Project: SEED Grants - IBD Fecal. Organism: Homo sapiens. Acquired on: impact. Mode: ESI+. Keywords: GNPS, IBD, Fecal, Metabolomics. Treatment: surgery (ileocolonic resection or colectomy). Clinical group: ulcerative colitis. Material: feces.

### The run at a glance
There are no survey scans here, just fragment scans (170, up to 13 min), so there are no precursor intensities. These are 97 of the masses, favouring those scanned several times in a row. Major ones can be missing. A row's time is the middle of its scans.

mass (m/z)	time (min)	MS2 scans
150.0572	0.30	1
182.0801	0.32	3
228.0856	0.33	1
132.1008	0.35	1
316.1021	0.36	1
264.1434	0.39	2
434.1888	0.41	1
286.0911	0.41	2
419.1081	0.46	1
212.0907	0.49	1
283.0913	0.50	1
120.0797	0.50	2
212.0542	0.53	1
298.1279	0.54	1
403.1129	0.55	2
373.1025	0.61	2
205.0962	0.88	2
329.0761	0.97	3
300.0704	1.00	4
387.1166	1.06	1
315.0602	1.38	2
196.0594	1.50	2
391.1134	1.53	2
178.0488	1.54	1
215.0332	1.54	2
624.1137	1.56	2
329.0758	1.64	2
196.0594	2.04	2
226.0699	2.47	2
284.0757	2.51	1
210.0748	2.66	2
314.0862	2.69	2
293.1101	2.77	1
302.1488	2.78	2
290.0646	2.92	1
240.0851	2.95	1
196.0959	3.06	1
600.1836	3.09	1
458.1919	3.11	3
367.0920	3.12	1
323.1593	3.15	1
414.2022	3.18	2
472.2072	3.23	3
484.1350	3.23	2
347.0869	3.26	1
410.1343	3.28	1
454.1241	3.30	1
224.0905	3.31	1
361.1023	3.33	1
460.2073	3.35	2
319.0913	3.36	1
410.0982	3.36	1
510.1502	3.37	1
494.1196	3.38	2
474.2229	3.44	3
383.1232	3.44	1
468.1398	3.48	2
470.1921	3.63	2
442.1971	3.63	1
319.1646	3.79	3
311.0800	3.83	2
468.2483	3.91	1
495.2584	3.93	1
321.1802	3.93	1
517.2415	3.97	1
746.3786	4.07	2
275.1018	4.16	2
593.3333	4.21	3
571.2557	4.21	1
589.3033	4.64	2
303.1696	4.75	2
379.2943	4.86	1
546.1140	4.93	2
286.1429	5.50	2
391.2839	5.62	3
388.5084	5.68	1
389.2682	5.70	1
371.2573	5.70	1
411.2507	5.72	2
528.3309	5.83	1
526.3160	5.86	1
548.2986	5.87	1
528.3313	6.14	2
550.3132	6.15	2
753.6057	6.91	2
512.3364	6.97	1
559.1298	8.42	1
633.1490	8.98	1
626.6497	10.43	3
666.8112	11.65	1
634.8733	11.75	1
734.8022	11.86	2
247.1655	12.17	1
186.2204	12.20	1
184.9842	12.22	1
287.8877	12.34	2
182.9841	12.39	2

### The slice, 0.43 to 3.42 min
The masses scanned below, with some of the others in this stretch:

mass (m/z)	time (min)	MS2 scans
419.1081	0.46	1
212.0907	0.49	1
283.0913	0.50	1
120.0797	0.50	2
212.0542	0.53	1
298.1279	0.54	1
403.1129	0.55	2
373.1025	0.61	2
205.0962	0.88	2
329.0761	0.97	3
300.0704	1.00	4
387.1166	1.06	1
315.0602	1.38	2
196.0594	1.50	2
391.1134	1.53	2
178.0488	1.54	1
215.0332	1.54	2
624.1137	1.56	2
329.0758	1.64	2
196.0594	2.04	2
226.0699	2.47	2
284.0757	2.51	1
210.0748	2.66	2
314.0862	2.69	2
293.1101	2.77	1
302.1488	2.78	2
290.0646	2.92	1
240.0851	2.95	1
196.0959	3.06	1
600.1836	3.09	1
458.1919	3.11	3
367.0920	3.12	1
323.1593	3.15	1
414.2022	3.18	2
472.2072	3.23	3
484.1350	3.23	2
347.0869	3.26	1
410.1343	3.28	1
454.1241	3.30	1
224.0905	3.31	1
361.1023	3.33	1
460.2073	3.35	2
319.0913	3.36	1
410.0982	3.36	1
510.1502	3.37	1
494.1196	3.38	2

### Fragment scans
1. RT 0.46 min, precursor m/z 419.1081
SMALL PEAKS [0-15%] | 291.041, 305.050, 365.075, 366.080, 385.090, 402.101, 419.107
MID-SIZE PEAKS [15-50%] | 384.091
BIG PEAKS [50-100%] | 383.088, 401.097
Tentative composition C19H19N2O9+.
Peak assignments:
  419.107 C19H19N2O9+ precursor
  401.097 C19H17N2O8+ (loss of H2O)
  383.088 C19H15N2O7+ (loss of 2 H2O)
  365.075 C19H13N2O6+ (loss of 3 H2O)

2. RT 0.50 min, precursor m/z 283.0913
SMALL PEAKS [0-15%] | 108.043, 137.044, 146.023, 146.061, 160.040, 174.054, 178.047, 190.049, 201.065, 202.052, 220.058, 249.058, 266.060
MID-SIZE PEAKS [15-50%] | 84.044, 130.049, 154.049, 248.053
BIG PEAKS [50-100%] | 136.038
[M+H]+ of C12H14N2O6; best candidate, uncertain: NC(CCC(=O)Nc1ccc(O)c(C(=O)O)c1)C(=O)O.
Chance of each structure for C12H14N2O6 [M+H]+:
  NC(CCC(=O)Nc1ccc(O)c(C(=O)O)c1)C(=O)O, p=0.55
  Nc1ccc(O)c(C(=O)O)c1C(=O)CCC(N)C(=O)O, p=0.04
  not listed, p=0.41
Peak assignments:
  248.053 C12H10NO5+ (loss of H2O + NH3)
  220.058 C11H10NO4+ (loss of CH5NO2)
  201.065 C11H9N2O2+
  190.049 C10H8NO3+ (loss of C2H7NO3)
  178.047 C9H8NO3+
  174.054 C10H8NO2+
  154.049 C7H8NO3+
  136.038 C7H6NO2+
  130.049 C5H8NO3+
  108.043 C6H6NO+
  84.044 C4H6NO+

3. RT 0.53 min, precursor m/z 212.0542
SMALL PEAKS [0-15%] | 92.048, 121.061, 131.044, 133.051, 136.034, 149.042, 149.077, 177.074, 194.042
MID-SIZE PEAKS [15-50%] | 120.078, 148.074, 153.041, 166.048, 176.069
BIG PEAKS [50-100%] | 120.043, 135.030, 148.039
Ion C9H10NO5+, likely [M+H]+ of C9H9NO5; structure open. A better scan would help confirm this.
Chance of each structure for C9H9NO5 [M+H]+:
  O=C(O)CNc1c(O)cccc1C(=O)O (in silico), p=0.08
  3-(carboxymethylamino)-2-hydroxybenzoic acid, O=C(O)CNc1cccc(C(=O)O)c1O, p=0.04
  5-(carboxymethylamino)-2-hydroxybenzoic acid, O=C(O)CNc1ccc(O)c(C(=O)O)c1, p=0.03
  not listed, p=0.85
Peak assignments:
  194.042 C9H8NO4+ (loss of H2O)
  166.048 C8H8NO3+ (loss of CH2O2)
  148.039 C8H6NO2+ (loss of CH2O2 + H2O)
  120.043 C7H6NO+ (loss of C2H4O4)
  92.048 C6H6N+

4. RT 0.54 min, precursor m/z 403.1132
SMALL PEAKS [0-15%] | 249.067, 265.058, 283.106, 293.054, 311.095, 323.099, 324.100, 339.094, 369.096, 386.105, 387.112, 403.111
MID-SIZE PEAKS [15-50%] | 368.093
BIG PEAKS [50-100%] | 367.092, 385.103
Formula candidates: C19H18F2N4O2P+, score 0.36.

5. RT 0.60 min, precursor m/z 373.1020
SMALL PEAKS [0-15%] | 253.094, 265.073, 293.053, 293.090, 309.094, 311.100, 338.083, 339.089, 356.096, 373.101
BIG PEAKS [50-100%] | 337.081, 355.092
Tentative composition C18H17N2O7+.
Peak assignments:
  373.101 C18H17N2O7+ precursor
  355.092 C18H15N2O6+ (loss of H2O)
  337.081 C18H13N2O5+ (loss of 2 H2O)
  293.090 C17H13N2O3+ (loss of CH4O4)

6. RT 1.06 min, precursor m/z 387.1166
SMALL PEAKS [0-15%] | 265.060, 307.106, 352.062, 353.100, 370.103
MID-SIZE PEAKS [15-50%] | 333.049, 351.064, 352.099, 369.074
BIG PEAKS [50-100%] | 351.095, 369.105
Neutral losses: H2O to 369.105, 2 H2O to 351.095.

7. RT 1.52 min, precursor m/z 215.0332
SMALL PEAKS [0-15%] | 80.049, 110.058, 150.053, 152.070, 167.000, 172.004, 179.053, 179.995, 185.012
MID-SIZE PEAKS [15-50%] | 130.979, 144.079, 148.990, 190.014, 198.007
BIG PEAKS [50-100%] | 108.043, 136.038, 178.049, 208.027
Likely calcium adduct ion: CaC6H11N2O4+.

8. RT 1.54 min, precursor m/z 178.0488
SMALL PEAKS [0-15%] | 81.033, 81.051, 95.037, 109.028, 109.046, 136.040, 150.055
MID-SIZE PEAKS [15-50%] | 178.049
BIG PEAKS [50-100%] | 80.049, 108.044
[M+H-H2O]+ of C9H9NO4, probably N-Acetyl Mesalazine, CC(=O)Nc1ccc(O)c(C(=O)O)c1.
Chance of each structure for C9H9NO4 [M+H-H2O]+:
  N-Acetyl Mesalazine, CC(=O)Nc1ccc(O)c(C(=O)O)c1, p=0.89
  not listed, p=0.11
Peak assignments:
  178.049 C9H8NO3+ precursor
  150.055 C8H8NO2+ (loss of CO)
  108.044 C6H6NO+ (loss of C3H2O2)
  81.033 C5H5O+ (loss of C4H3NO2)
  80.049 C5H6N+ (loss of C4H2O3)

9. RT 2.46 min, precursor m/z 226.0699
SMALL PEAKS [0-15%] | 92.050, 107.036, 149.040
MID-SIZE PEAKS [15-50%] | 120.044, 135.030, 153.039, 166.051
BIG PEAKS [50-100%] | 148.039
Ion C10H12NO5+, likely [M+H]+ of C10H11NO5; structure open. A better scan would help confirm this.
Chance of each structure for C10H11NO5 [M+H]+:
  O=C(O)CCNc1cc(C(=O)O)ccc1O (in silico), p=0.14
  not listed, p=0.86
Peak assignments:
  148.039 C8H6NO2+ (loss of C2H6O3)
  120.044 C7H6NO+
  92.050 C6H6N+

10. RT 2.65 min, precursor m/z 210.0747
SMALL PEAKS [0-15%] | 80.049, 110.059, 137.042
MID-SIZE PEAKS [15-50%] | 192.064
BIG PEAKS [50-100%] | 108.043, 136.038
[M+H]+ of C10H11NO4, probably 2-hydroxy-5-(propanoylamino)benzoic acid, CCC(=O)Nc1ccc(O)c(C(=O)O)c1.
Chance of each structure for C10H11NO4 [M+H]+:
  2-hydroxy-5-(propanoylamino)benzoic acid, CCC(=O)Nc1ccc(O)c(C(=O)O)c1, p=0.79
  not listed, p=0.21
Peak assignments:
  192.064 C10H10NO3+ (loss of H2O)
  136.038 C7H6NO2+ (loss of C3H6O2)
  110.059 C6H8NO+
  108.043 C6H6NO+
  80.049 C5H6N+

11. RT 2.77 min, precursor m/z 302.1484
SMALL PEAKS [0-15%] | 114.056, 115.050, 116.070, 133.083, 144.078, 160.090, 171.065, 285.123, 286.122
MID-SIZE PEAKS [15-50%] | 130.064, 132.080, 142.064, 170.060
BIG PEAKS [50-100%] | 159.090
[M+H]+ of C16H19N3O3; probably trp-pro, NC(Cc1c[nH]c2ccccc12)C(=O)N1CCCC1C(=O)O or a near isomer. Class: Carboxylic acids and derivatives.
Peak assignments:
  285.123 C16H17N2O3+ (loss of NH3)
  170.060 C11H8NO+
  159.090 C10H11N2+
  142.064 C10H8N+
  132.080 C9H10N+
  130.064 C9H8N+
  116.070 C5H10NO2+
  115.050 C4H7N2O2+

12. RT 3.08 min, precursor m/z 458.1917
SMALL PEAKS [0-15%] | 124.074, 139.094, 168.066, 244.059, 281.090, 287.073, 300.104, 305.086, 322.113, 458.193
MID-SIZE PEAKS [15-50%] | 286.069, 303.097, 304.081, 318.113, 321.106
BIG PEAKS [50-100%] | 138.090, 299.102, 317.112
Tentative composition C23H28N3O7+.
Peak assignments:
  458.193 C23H28N3O7+ precursor
  321.106 C15H17N2O6+
  317.112 C16H17N2O5+
  304.081 C15H14NO6+
  299.102 C16H15N2O4+
  286.069 C15H12NO5+
  281.090 C16H13N2O3+
  168.066 C8H10NO3+
  138.090 C8H12NO+
  124.074 C7H10NO+

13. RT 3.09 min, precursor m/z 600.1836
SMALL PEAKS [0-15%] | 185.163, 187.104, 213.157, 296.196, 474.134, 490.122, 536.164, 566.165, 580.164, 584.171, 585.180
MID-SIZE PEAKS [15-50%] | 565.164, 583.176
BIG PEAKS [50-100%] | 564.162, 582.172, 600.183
Formula candidates: C28H30N3O12+, score 0.25. Neutral losses: H2O to 582.172, 2 H2O to 564.162.

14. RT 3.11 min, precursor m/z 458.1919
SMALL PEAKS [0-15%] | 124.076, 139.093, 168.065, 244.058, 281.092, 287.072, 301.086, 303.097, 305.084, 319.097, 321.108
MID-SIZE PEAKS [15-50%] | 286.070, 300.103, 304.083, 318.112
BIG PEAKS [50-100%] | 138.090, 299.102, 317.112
Tentative composition C23H28N3O7+.
Peak assignments:
  318.112 C20H16NO3+
  286.070 C15H12NO5+
  168.065 C8H10NO3+
  138.090 C8H12NO+
  124.076 C7H10NO+

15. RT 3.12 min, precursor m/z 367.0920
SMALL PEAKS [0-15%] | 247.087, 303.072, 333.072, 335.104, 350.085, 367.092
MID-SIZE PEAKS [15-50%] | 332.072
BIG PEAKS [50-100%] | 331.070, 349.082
Ion C19H15N2O6+, likely [M+H]+ of C19H14N2O6; structure open.
Peak assignments:
  367.092 C19H15N2O6+ precursor
  349.082 C19H13N2O5+ (loss of H2O)
  331.070 C19H11N2O4+ (loss of 2 H2O)

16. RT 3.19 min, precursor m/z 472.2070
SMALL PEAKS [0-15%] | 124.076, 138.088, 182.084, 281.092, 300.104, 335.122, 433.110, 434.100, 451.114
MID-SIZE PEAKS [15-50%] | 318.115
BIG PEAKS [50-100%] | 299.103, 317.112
Tentative composition C24H30N3O7+.
Peak assignments:
  335.122 C16H19N2O6+
  299.103 C21H15O2+
  281.092 C21H13O+

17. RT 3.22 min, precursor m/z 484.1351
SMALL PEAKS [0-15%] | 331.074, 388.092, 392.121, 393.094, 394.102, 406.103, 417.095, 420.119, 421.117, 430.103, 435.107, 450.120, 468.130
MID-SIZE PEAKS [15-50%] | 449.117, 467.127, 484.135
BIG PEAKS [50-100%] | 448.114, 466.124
Formula candidates: C26H23NNaO7+, score 0.52. If right, neutral C26H23NO7, [M+Na]+. If C26H23NNaO7+: fragments: 466.124 C26H21NNaO6+, 420.119 C25H19NNaO4+. Neutral losses: CH2O2 + H2O to 420.119.

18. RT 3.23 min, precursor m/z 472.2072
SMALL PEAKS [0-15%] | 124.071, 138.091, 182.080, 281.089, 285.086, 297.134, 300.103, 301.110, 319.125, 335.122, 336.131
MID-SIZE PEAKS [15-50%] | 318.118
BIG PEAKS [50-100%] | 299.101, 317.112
Tentative composition C24H30N3O7+.
Peak assignments:
  335.122 C16H19N2O6+
  299.101 C16H15N2O4+
  281.089 C16H13N2O3+
  182.080 C9H12NO3+
  138.091 C8H12NO+

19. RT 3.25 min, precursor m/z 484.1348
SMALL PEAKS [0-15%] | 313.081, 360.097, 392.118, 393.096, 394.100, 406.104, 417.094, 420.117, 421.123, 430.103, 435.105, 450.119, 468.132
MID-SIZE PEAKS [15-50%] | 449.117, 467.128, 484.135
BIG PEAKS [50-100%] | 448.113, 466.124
Formula candidates: C23H22N3O9+, score 0.50; C26H23NNaO7+, score 0.39; C26H21F3NO5+, score 0.11. Neutral losses: 2 H2O to 448.113, CH2O2 + H2O to 420.117.

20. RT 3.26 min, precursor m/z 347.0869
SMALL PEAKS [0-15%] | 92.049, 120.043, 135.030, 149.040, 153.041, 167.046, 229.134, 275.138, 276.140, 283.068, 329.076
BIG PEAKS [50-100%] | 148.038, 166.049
Ion C16H15N2O7+, likely [M+H]+ of C16H14N2O7; structure open.
Peak assignments:
  166.049 C8H8NO3+
  148.038 C8H6NO2+
  120.043 C7H6NO+

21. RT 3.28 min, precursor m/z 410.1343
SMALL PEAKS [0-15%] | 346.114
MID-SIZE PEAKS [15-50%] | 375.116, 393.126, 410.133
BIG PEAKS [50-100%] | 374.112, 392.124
Tentative composition C21H20N3O6+.
Peak assignments:
  410.133 C21H20N3O6+ precursor
  392.124 C21H18N3O5+ (loss of H2O)
  374.112 C21H16N3O4+ (loss of 2 H2O)
  346.114 C20H16N3O3+ (loss of CH2O2 + H2O)

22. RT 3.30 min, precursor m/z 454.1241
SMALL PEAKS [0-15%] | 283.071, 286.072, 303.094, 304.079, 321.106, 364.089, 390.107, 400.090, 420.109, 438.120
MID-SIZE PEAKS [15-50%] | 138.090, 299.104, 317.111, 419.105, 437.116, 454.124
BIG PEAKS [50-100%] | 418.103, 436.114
Formula candidates: C22H20N3O8+, score 0.58. If C22H20N3O8+: fragment formulas: 436.114 C22H18N3O7+, 418.103 C22H16N3O6+, 400.090 C22H14N3O5+, 390.107 C21H16N3O5+, 364.089 C19H14N3O5+, 317.111 C16H17N2O5+, 304.079 C15H14NO6+, 299.104 C21H15O2+, 283.071 C15H11N2O4+, 138.090 C8H12NO+.

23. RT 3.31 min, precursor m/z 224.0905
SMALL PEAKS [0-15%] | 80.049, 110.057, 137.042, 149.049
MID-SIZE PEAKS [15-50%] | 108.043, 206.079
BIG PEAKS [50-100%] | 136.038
Ion C11H14NO4+, likely [M+H]+ of C11H13NO4; structure open.
Chance of each structure for C11H13NO4 [M+H]+:
  5-(butanoylamino)-2-hydroxybenzoic acid, CCCC(=O)Nc1ccc(O)c(C(=O)O)c1, p=0.48
  2-hydroxy-5-(2-methylpropanoylamino)benzoic acid, CC(C)C(=O)Nc1ccc(O)c(C(=O)O)c1, p=0.06
  not listed, p=0.46
Peak assignments:
  206.079 C11H12NO3+ (loss of H2O)
  136.038 C7H6NO2+ (loss of C4H8O2)
  108.043 C6H6NO+
  80.049 C5H6N+

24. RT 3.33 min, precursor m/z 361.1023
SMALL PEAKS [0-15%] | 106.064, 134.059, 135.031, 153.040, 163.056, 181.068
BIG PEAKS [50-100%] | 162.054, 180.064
Ion C17H17N2O7+, likely [M+H]+ of C17H16N2O7; structure open.
Peak assignments:
  180.064 C9H10NO3+
  162.054 C9H8NO2+
  134.059 C8H8NO+
  106.064 C7H8N+

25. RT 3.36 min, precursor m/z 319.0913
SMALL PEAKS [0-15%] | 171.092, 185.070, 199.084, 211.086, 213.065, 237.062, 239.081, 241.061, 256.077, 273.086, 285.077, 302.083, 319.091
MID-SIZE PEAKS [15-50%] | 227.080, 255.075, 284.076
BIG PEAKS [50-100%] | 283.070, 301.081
Ion C15H15N2O6+, likely [M+H]+ of C15H14N2O6; structure open.
Peak assignments:
  319.091 C15H15N2O6+ precursor
  301.081 C15H13N2O5+ (loss of H2O)
  283.070 C15H11N2O4+ (loss of 2 H2O)
  273.086 C14H13N2O4+ (loss of CH2O2)
  255.075 C14H11N2O3+ (loss of CH2O2 + H2O)
  239.081 C14H11N2O2+ (loss of CH4O4)
  227.080 C13H11N2O2+ (loss of C2H4O4)
  211.086 C13H11N2O+
  199.084 C12H11N2O+

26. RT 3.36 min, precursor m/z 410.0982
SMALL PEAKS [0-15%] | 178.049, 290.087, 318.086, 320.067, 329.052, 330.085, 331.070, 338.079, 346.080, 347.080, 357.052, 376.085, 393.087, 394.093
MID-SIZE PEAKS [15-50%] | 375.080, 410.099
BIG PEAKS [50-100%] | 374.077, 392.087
Ion C20H16N3O7+, likely [M+H]+ of C20H15N3O7; structure open.
Peak assignments:
  410.099 C20H16N3O7+ precursor
  392.087 C20H14N3O6+ (loss of H2O)
  374.077 C20H12N3O5+ (loss of 2 H2O)
  346.080 C19H12N3O4+ (loss of CH2O2 + H2O)
  331.070 C19H11N2O4+ (loss of CH5NO3)
  330.085 C19H12N3O3+ (loss of CH4O4)
  320.067 C17H10N3O4+ (loss of C3H6O3)
  318.086 C18H12N3O3+ (loss of C2H4O4)
  178.049 C9H8NO3+

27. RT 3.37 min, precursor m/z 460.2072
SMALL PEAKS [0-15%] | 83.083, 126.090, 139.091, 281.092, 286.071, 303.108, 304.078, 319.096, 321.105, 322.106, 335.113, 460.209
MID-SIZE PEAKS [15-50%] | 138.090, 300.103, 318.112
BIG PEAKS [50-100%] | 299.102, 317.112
Tentative composition C23H30N3O7+.
Peak assignments:
  460.209 C23H30N3O7+ precursor
  321.105 C15H17N2O6+
  318.112 C20H16NO3+
  317.112 C16H17N2O5+
  304.078 C15H14NO6+
  299.102 C16H15N2O4+
  286.071 C15H12NO5+
  138.090 C8H12NO+

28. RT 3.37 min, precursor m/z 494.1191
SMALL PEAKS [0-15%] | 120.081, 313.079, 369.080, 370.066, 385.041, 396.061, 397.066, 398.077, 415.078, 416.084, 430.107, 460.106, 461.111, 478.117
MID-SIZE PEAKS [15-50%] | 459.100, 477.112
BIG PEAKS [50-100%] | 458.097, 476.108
Precursor ion composition C23H15F3N7O3+; no structure assigned.
Peak assignments:
  476.108 C23H13F3N7O2+ (loss of H2O)
  458.097 C23H11F3N7O+ (loss of 2 H2O)

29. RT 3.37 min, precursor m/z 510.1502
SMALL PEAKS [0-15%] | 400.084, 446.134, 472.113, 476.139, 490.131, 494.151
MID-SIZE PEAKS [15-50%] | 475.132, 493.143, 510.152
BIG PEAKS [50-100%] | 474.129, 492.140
Formula candidates: C25H24N3O9+, score 0.24.

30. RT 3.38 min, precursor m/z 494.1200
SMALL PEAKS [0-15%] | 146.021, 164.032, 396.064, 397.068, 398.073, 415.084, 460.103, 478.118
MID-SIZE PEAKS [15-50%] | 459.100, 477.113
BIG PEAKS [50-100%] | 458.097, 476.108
Formula candidates: C24H20N3O9+, score 0.34. Neutral losses: H2O to 476.108, 2 H2O to 458.097.

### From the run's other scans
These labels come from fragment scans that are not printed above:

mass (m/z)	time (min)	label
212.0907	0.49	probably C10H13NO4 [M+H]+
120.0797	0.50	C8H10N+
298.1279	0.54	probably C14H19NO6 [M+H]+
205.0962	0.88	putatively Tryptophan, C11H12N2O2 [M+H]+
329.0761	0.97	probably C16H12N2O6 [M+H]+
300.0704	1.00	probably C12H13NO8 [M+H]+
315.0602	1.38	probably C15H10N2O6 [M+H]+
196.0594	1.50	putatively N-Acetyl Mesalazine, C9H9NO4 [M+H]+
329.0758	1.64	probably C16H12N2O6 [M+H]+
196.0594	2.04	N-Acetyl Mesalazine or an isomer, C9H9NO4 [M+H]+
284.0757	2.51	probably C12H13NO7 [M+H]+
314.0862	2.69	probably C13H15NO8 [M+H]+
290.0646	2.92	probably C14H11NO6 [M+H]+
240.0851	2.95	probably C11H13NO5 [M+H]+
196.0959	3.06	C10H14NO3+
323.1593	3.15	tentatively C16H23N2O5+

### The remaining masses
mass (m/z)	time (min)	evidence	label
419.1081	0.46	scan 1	tentatively C19H19N2O9+
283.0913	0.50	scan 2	tentatively NC(CCC(=O)Nc1ccc(O)c(C(=O)O)c1)C(=O)O, C12H14N2O6 [M+H]+
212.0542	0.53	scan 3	probably C9H9NO5 [M+H]+
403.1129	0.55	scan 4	no label
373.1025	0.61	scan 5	tentatively C18H17N2O7+
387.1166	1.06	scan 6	no label
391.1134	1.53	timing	probably [2M+H]+ of the molecule that gives 196.0594 (putatively N-Acetyl Mesalazine)
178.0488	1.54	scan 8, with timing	probably [M+H-H2O]+ of the molecule that gives 196.0594 (putatively N-Acetyl Mesalazine)
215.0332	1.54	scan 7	probably a calcium adduct ion
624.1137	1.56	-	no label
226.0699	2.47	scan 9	probably C10H11NO5 [M+H]+
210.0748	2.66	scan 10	likely 2-hydroxy-5-(propanoylamino)benzoic acid, C10H11NO4 [M+H]+
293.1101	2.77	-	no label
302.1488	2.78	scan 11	likely trp-pro or an isomer, C16H19N3O3 [M+H]+
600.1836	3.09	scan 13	no label
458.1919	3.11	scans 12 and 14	tentatively C23H28N3O7+
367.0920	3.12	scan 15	probably C19H14N2O6 [M+H]+
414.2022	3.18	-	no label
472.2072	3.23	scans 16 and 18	tentatively C24H30N3O7+
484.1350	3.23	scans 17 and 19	no label
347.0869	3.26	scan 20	probably C16H14N2O7 [M+H]+
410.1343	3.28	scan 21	tentatively C21H20N3O6+
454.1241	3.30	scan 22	no label
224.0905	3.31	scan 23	probably C11H13NO4 [M+H]+
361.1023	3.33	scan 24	probably C17H16N2O7 [M+H]+
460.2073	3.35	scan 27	tentatively C23H30N3O7+
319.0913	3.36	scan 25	probably C15H14N2O6 [M+H]+
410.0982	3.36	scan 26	probably C20H15N3O7 [M+H]+
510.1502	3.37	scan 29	no label
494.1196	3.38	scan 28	C23H15F3N7O3+

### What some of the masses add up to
- At 1.50 min, 3 masses probably come from one molecule, putatively N-Acetyl Mesalazine (C9H9NO4): 196.0594 [M+H]+, 178.0488 [M+H-H2O]+ and 391.1134 [2M+H]+.